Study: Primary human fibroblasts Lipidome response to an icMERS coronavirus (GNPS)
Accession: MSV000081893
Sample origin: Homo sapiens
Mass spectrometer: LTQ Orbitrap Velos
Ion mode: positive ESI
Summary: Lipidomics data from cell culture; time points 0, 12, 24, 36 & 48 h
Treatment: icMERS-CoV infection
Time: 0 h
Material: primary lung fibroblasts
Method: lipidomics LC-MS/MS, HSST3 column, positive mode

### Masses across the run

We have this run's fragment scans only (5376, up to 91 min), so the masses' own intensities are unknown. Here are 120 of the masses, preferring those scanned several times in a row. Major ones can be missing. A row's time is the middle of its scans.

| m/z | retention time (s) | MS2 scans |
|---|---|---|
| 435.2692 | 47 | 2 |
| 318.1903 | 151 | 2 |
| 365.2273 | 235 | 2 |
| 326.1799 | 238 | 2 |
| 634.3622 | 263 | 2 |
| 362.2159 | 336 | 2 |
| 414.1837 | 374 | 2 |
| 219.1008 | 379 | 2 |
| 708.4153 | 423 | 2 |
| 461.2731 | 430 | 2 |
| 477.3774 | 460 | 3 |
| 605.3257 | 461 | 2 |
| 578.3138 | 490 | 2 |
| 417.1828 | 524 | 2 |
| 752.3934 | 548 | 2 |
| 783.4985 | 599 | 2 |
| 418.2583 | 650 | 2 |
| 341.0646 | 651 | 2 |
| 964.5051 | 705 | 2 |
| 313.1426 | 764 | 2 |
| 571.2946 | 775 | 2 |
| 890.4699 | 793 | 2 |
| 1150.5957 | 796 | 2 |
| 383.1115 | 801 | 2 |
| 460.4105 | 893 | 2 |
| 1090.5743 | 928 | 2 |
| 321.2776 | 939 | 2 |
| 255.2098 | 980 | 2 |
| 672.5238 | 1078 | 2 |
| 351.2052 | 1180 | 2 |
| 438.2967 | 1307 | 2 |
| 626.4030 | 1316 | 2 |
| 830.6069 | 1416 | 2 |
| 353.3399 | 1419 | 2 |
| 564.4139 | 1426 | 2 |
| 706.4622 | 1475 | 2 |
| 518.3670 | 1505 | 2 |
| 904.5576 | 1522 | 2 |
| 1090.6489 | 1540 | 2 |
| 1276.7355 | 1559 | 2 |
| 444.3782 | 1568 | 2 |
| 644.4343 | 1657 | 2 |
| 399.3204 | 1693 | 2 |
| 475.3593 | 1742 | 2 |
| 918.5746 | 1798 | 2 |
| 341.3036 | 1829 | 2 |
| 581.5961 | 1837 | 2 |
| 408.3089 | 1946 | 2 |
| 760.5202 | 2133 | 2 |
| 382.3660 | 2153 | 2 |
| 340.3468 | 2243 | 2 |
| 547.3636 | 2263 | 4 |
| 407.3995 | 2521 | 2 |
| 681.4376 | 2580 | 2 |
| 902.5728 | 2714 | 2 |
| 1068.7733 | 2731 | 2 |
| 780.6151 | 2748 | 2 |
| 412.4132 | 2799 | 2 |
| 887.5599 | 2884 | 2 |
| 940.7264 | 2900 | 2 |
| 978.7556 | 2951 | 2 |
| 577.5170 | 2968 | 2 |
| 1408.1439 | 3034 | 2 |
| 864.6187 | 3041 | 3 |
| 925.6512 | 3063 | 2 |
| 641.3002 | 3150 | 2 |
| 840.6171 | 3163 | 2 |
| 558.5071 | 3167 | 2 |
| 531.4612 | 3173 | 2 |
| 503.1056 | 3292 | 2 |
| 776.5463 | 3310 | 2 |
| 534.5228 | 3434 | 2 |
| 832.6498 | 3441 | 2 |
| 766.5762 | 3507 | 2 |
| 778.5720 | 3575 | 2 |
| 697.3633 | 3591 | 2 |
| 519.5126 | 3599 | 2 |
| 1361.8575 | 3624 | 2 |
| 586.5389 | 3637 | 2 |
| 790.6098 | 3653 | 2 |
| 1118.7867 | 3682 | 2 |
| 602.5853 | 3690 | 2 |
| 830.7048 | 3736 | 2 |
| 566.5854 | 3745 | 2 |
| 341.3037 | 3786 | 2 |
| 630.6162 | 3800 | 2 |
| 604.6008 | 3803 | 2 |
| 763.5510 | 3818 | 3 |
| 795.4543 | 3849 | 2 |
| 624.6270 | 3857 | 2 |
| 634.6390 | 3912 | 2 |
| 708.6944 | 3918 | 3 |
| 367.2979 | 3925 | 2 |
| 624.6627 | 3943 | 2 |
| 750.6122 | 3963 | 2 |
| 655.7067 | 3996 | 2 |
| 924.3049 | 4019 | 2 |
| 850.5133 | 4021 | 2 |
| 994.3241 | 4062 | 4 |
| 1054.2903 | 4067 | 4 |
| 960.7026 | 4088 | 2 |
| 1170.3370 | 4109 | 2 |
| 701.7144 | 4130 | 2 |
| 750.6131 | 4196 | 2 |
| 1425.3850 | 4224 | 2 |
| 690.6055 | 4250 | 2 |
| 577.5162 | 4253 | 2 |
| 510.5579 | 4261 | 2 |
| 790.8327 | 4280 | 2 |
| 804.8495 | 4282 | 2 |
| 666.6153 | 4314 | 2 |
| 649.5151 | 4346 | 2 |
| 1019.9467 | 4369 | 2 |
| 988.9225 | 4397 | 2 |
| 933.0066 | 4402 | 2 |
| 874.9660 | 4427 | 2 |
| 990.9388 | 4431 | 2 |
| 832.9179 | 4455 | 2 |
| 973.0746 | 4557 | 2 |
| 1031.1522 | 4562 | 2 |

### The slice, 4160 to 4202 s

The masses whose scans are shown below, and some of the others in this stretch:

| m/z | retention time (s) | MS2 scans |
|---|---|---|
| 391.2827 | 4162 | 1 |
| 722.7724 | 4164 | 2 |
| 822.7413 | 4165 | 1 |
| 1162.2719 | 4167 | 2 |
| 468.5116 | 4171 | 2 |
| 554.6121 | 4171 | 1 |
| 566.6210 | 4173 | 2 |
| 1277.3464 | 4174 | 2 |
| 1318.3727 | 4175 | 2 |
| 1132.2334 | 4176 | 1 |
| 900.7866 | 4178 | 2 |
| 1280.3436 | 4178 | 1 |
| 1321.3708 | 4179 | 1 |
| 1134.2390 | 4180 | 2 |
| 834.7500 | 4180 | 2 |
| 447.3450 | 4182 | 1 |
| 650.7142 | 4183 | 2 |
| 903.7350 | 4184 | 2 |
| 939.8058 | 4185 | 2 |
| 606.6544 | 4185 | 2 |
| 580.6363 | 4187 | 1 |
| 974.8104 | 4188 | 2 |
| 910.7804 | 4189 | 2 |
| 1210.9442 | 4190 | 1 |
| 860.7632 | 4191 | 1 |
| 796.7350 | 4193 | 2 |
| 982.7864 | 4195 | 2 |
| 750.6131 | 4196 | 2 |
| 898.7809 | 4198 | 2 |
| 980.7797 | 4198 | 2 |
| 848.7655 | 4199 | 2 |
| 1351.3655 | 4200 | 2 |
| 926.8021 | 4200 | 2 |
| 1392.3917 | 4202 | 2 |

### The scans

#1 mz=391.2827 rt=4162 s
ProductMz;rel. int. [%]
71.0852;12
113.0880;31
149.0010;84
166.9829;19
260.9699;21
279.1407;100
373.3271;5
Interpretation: Tentative composition C24H39O4+. This scan alone may not settle the call. Much of the strong signal is not assigned to this ion.

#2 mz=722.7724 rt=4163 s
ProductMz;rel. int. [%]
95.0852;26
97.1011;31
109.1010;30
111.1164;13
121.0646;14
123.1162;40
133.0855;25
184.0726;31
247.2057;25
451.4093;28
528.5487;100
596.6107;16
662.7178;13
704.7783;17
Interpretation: Small ions: 133.0855 C6H13O3+, 123.1162 C9H15+, 121.0646 C8H9O+, 111.1164 C8H15+, 109.1010 C8H13+, 97.1011 C7H13+, 95.0852 C7H11+. Often a marker: 133.0855 (polyethylene glycol unit); isomers are possible.

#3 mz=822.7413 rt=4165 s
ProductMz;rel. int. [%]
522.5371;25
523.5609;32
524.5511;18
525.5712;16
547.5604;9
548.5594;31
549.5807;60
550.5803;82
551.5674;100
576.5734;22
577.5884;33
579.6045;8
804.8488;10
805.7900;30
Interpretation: Tentative composition C51H98NO6+. What was isolated is the M+2 isotope of that ion.

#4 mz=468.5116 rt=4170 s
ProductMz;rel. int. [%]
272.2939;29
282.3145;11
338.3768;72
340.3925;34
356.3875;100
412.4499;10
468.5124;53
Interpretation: Likely formula C31H66NO ([M]+, ion C31H66NO+). (p = 0.74). Class: Organonitrogen compounds.
Assigned peaks:
  m/z 468.5124 precursor
  m/z 412.4499 C27H58NO+ (C4H8 lost)
  m/z 356.3875 C23H50NO+
  m/z 340.3925 C23H50N+
  m/z 338.3768 C23H48N+
  m/z 282.3145 C19H40N+
  m/z 272.2939 C17H38NO+

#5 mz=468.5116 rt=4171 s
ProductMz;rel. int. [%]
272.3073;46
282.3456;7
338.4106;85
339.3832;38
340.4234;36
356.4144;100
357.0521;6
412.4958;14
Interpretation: The ion is C31H66NO+. This scan alone may not settle the call. Much of the strong signal is not assigned to this ion.

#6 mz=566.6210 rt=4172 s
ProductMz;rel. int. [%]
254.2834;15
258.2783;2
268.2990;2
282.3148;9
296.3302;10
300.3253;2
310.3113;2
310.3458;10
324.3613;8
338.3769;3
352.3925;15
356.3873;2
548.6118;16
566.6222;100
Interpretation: Likely formula C38H79NO ([M+H]+, ion C38H80NO+). (p = 0.95).
Assigned peaks:
  m/z 566.6222 precursor
  m/z 548.6118 C38H78N+ (H2O lost)
  m/z 356.3873 C23H50NO+
  m/z 352.3925 C24H50N+
  m/z 338.3769 C23H48N+
  m/z 324.3613 C22H46N+
  m/z 310.3458 C21H44N+
  m/z 300.3253 C19H42NO+
  m/z 296.3302 C20H42N+
  m/z 282.3148 C19H40N+
  m/z 268.2990 C18H38N+
  m/z 258.2783 C16H36NO+
  m/z 254.2834 C17H36N+

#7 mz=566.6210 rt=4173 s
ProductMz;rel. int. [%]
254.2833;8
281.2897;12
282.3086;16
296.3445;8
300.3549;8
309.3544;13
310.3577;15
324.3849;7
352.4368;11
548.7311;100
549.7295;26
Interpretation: The ion is C38H80NO+. This scan alone may not settle the call.

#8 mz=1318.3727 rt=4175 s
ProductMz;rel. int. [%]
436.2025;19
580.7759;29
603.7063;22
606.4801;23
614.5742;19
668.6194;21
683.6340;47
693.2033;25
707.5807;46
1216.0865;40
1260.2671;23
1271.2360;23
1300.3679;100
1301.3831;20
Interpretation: Losses from the precursor: H2O to 1300.3679.

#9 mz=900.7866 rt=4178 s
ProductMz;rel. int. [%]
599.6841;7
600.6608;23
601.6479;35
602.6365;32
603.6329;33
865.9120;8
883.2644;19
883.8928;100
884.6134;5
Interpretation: Tentative composition C57H104NO6+. What was isolated is the M+2 isotope of that ion.

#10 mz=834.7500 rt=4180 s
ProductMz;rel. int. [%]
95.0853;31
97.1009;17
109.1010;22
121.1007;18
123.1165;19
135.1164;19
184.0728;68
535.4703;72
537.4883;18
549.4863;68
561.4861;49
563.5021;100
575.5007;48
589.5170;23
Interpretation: Lipid: TG 49:2 (C52H96O6, [M+NH4]+).
Assigned peaks:
  m/z 589.5170 C38H69O4+
  m/z 575.5007 C37H67O4+
  m/z 563.5021 C36H67O4+
  m/z 561.4861 C36H65O4+
  m/z 549.4863 C35H65O4+
  m/z 537.4883 C34H65O4+
  m/z 535.4703 C34H63O4+
  m/z 135.1164 C10H15+
  m/z 123.1165 C9H15+
  m/z 121.1007 C9H13+
  m/z 109.1010 C8H13+
  m/z 97.1009 C7H13+
  m/z 95.0853 C7H11+

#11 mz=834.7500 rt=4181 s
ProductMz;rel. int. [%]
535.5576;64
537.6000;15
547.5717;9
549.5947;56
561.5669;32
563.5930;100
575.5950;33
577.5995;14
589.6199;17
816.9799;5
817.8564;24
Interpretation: The ion is C52H100NO6+. This scan alone may not settle the call.

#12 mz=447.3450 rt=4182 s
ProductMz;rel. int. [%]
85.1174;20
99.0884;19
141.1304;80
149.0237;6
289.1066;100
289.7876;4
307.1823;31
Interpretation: Tentative composition C28H47O4+. Much of the strong signal is not assigned to this ion.

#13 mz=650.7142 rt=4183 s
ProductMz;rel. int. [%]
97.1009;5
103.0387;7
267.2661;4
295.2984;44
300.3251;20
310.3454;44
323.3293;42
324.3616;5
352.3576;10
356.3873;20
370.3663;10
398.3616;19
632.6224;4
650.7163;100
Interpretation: Candidate ion formulas, none certain: C44H92NO+, score 0.54. Under C44H92NO+: peaks explained: 356.3873 C23H50NO+, 324.3616 C22H46N+, 323.3293 C22H43O+, 310.3454 C21H44N+, 300.3251 C19H42NO+, 295.2984 C20H39O+, 97.1009 C7H13+.

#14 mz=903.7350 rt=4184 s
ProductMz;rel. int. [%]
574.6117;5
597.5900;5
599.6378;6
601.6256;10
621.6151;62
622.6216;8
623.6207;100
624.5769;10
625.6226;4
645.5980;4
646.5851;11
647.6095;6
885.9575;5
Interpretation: The ion is C57H100NaO6+. This scan alone may not settle the call.

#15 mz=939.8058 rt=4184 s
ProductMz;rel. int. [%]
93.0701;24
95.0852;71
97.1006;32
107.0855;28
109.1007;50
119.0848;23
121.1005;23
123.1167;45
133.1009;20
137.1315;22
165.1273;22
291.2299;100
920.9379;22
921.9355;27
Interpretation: Small ions: 165.1273 C11H17O+, 137.1315 C10H17+, 133.1009 C10H13+, 123.1167 C9H15+, 121.1005 C9H13+, 119.0848 C9H11+, 109.1007 C8H13+, 107.0855 C8H11+, 97.1006 C7H13+, 95.0852 C7H11+, 93.0701 C7H9+.

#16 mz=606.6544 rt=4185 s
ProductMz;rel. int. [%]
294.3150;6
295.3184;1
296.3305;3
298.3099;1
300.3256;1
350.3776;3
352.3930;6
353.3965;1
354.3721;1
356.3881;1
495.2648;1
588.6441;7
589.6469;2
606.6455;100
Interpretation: Candidate ion formulas, none certain: C41H84NO+, score 0.73. If right, neutral C41H83NO, [M+H]+. Under C41H84NO+: fragment formulas: 588.6441 C41H82N+, 356.3881 C23H50NO+, 354.3721 C23H48NO+, 352.3930 C24H50N+, 350.3776 C24H48N+, 300.3256 C19H42NO+, 298.3099 C19H40NO+, 296.3305 C20H42N+, 294.3150 C20H40N+. Losses from the precursor: H2O to 588.6441.

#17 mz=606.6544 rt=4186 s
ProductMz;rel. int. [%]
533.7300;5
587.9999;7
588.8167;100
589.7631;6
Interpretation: Reads as inorganic or metal-containing ion. (p = 0.65)

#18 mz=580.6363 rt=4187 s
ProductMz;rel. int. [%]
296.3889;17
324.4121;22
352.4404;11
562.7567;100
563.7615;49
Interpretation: Reads as inorganic or metal-containing ion. This scan alone may not settle the call. (p = 0.78)

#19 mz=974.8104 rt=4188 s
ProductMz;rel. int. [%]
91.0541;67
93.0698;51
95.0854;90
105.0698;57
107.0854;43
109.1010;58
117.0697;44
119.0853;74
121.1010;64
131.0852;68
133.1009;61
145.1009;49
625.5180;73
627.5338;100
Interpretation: Level 3: TG 60:9 | C63H104O6 | [M+NH4]+. Only the total of carbons and double bonds is known.
Assigned peaks:
  m/z 627.5338 C41H71O4+
  m/z 625.5180 C41H69O4+
  m/z 145.1009 C11H13+
  m/z 133.1009 C10H13+
  m/z 131.0852 C10H11+
  m/z 121.1010 C9H13+
  m/z 119.0853 C9H11+
  m/z 117.0697 C9H9+
  m/z 109.1010 C8H13+
  m/z 107.0854 C8H11+
  m/z 105.0698 C8H9+
  m/z 95.0854 C7H11+
  m/z 93.0698 C7H9+
  m/z 91.0541 C7H7+

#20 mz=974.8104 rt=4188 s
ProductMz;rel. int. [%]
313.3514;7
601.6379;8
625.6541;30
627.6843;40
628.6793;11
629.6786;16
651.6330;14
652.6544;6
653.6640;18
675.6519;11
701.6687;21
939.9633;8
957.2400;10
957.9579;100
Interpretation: Tentative composition C63H108NO6+. This scan alone may not settle the call.

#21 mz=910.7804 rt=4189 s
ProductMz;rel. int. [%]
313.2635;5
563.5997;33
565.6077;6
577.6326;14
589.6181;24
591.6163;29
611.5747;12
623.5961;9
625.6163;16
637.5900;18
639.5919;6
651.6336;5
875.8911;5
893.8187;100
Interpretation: Tentative composition C58H104NO6+.

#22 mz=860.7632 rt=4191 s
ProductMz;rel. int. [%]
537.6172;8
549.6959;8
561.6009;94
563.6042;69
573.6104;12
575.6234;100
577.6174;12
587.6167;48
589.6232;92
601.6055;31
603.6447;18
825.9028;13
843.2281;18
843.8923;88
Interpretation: Tentative composition C54H102NO6+. This scan alone may not settle the call.

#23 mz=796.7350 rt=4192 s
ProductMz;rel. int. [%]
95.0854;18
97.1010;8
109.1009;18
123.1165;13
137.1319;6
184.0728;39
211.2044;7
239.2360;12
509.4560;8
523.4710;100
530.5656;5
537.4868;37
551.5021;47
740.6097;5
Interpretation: Level 3: TG 46:0 | C49H94O6 | [M+NH4]+.
Assigned peaks:
  m/z 551.5021 C35H67O4+
  m/z 537.4868 C34H65O4+
  m/z 530.5656 C37H72N+
  m/z 523.4710 C33H63O4+
  m/z 509.4560 C32H61O4+
  m/z 239.2360 C16H31O+
  m/z 211.2044 C14H27O+
  m/z 137.1319 C10H17+
  m/z 123.1165 C9H15+
  m/z 109.1009 C8H13+
  m/z 97.1010 C7H13+
  m/z 95.0854 C7H11+

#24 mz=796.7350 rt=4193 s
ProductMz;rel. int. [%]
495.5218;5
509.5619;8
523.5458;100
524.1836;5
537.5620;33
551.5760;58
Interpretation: Tentative composition C49H98NO6+.
Assigned peaks:
  m/z 551.5760 C37H75O2+
  m/z 523.5458 C35H71O2+

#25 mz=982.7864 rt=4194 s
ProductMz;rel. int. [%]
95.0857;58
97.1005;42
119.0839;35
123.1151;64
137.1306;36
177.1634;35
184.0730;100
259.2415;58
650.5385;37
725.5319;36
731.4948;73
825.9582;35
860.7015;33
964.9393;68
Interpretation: Small ions: 97.1005 C7H13+, 95.0857 C7H11+.

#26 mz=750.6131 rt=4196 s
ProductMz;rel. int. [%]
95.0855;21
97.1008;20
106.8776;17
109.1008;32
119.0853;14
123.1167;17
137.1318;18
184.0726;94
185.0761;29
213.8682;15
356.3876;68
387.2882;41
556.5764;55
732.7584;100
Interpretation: Small ions: 137.1318 C10H17+, 123.1167 C9H15+, 119.0853 C9H11+, 109.1008 C8H13+, 97.1008 C7H13+, 95.0855 C7H11+.

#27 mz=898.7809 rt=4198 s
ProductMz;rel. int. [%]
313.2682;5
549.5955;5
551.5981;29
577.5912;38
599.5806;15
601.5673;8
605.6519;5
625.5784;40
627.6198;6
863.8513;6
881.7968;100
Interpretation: Tentative composition C57H104NO6+. (p = 0.80). Class: Glycerolipids.
Assigned peaks:
  m/z 625.5784 C42H75NO2+•
  m/z 577.5912 C39H77O2+
  m/z 549.5955 C38H77O+

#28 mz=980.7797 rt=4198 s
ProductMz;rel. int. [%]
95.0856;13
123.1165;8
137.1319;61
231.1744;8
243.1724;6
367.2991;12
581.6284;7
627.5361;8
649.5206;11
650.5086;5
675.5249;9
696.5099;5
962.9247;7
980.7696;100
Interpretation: Small ions: 137.1319 C10H17+, 123.1165 C9H15+, 95.0856 C7H11+.

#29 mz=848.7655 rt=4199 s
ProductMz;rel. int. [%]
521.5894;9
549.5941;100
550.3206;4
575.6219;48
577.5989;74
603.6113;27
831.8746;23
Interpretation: The ion is C53H102NO6+. This scan alone may not settle the call.

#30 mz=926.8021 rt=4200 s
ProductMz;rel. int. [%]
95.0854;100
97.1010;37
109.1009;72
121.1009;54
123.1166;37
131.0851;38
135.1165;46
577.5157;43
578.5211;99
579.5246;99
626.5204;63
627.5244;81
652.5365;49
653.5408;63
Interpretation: Tentative composition C59H106NO6+.

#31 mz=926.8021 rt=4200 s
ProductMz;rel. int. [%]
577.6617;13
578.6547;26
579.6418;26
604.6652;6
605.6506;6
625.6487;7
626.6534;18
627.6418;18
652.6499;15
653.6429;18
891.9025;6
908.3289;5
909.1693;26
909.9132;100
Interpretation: Tentative composition C59H106NO6+. What was isolated is the M+2 isotope of that ion.

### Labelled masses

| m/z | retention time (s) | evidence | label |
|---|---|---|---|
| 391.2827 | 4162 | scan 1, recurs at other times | tentatively C24H39O4+ (the spectrum may be mixed) (perhaps background, or a peak's tail) |
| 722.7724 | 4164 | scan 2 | unknown |
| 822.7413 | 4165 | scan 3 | perhaps an isotope peak of C51H98NO6+ |
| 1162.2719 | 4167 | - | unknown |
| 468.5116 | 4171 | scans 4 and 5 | probably C31H66NO [M]+ |
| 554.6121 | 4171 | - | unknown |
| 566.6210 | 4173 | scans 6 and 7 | probably C38H79NO [M+H]+ |
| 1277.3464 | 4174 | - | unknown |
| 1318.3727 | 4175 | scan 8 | unknown |
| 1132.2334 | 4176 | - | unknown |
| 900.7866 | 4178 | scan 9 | perhaps an isotope peak of C57H104NO6+ |
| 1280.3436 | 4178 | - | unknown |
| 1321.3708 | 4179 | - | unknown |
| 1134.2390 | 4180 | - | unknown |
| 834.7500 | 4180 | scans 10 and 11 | TG 49:2, C52H96O6 [M+NH4]+ |
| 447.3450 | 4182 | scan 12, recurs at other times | tentatively C28H47O4+ (the spectrum may be mixed) (perhaps background, or a peak's tail) |
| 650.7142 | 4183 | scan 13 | unknown |
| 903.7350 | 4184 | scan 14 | probably C57H100NaO6+ |
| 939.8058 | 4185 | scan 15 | unknown |
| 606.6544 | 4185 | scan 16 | unknown |
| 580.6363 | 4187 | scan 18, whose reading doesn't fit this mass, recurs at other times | unknown (perhaps background, or a peak's tail) |
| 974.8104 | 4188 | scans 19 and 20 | TG 60:9, C63H104O6 [M+NH4]+ |
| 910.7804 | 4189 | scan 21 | tentatively C58H104NO6+ |
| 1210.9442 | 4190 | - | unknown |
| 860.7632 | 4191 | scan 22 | tentatively C54H102NO6+ |
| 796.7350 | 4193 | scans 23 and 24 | TG 46:0, C49H94O6 [M+NH4]+ |
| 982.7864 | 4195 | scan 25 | unknown |
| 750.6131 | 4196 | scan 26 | unknown |
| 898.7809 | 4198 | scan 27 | tentatively C57H104NO6+ |
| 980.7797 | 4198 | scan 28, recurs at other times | unknown (perhaps background, or a peak's tail) |
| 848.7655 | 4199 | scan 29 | probably C53H102NO6+ |
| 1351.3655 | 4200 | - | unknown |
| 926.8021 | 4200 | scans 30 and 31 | perhaps an isotope peak of C59H106NO6+ |
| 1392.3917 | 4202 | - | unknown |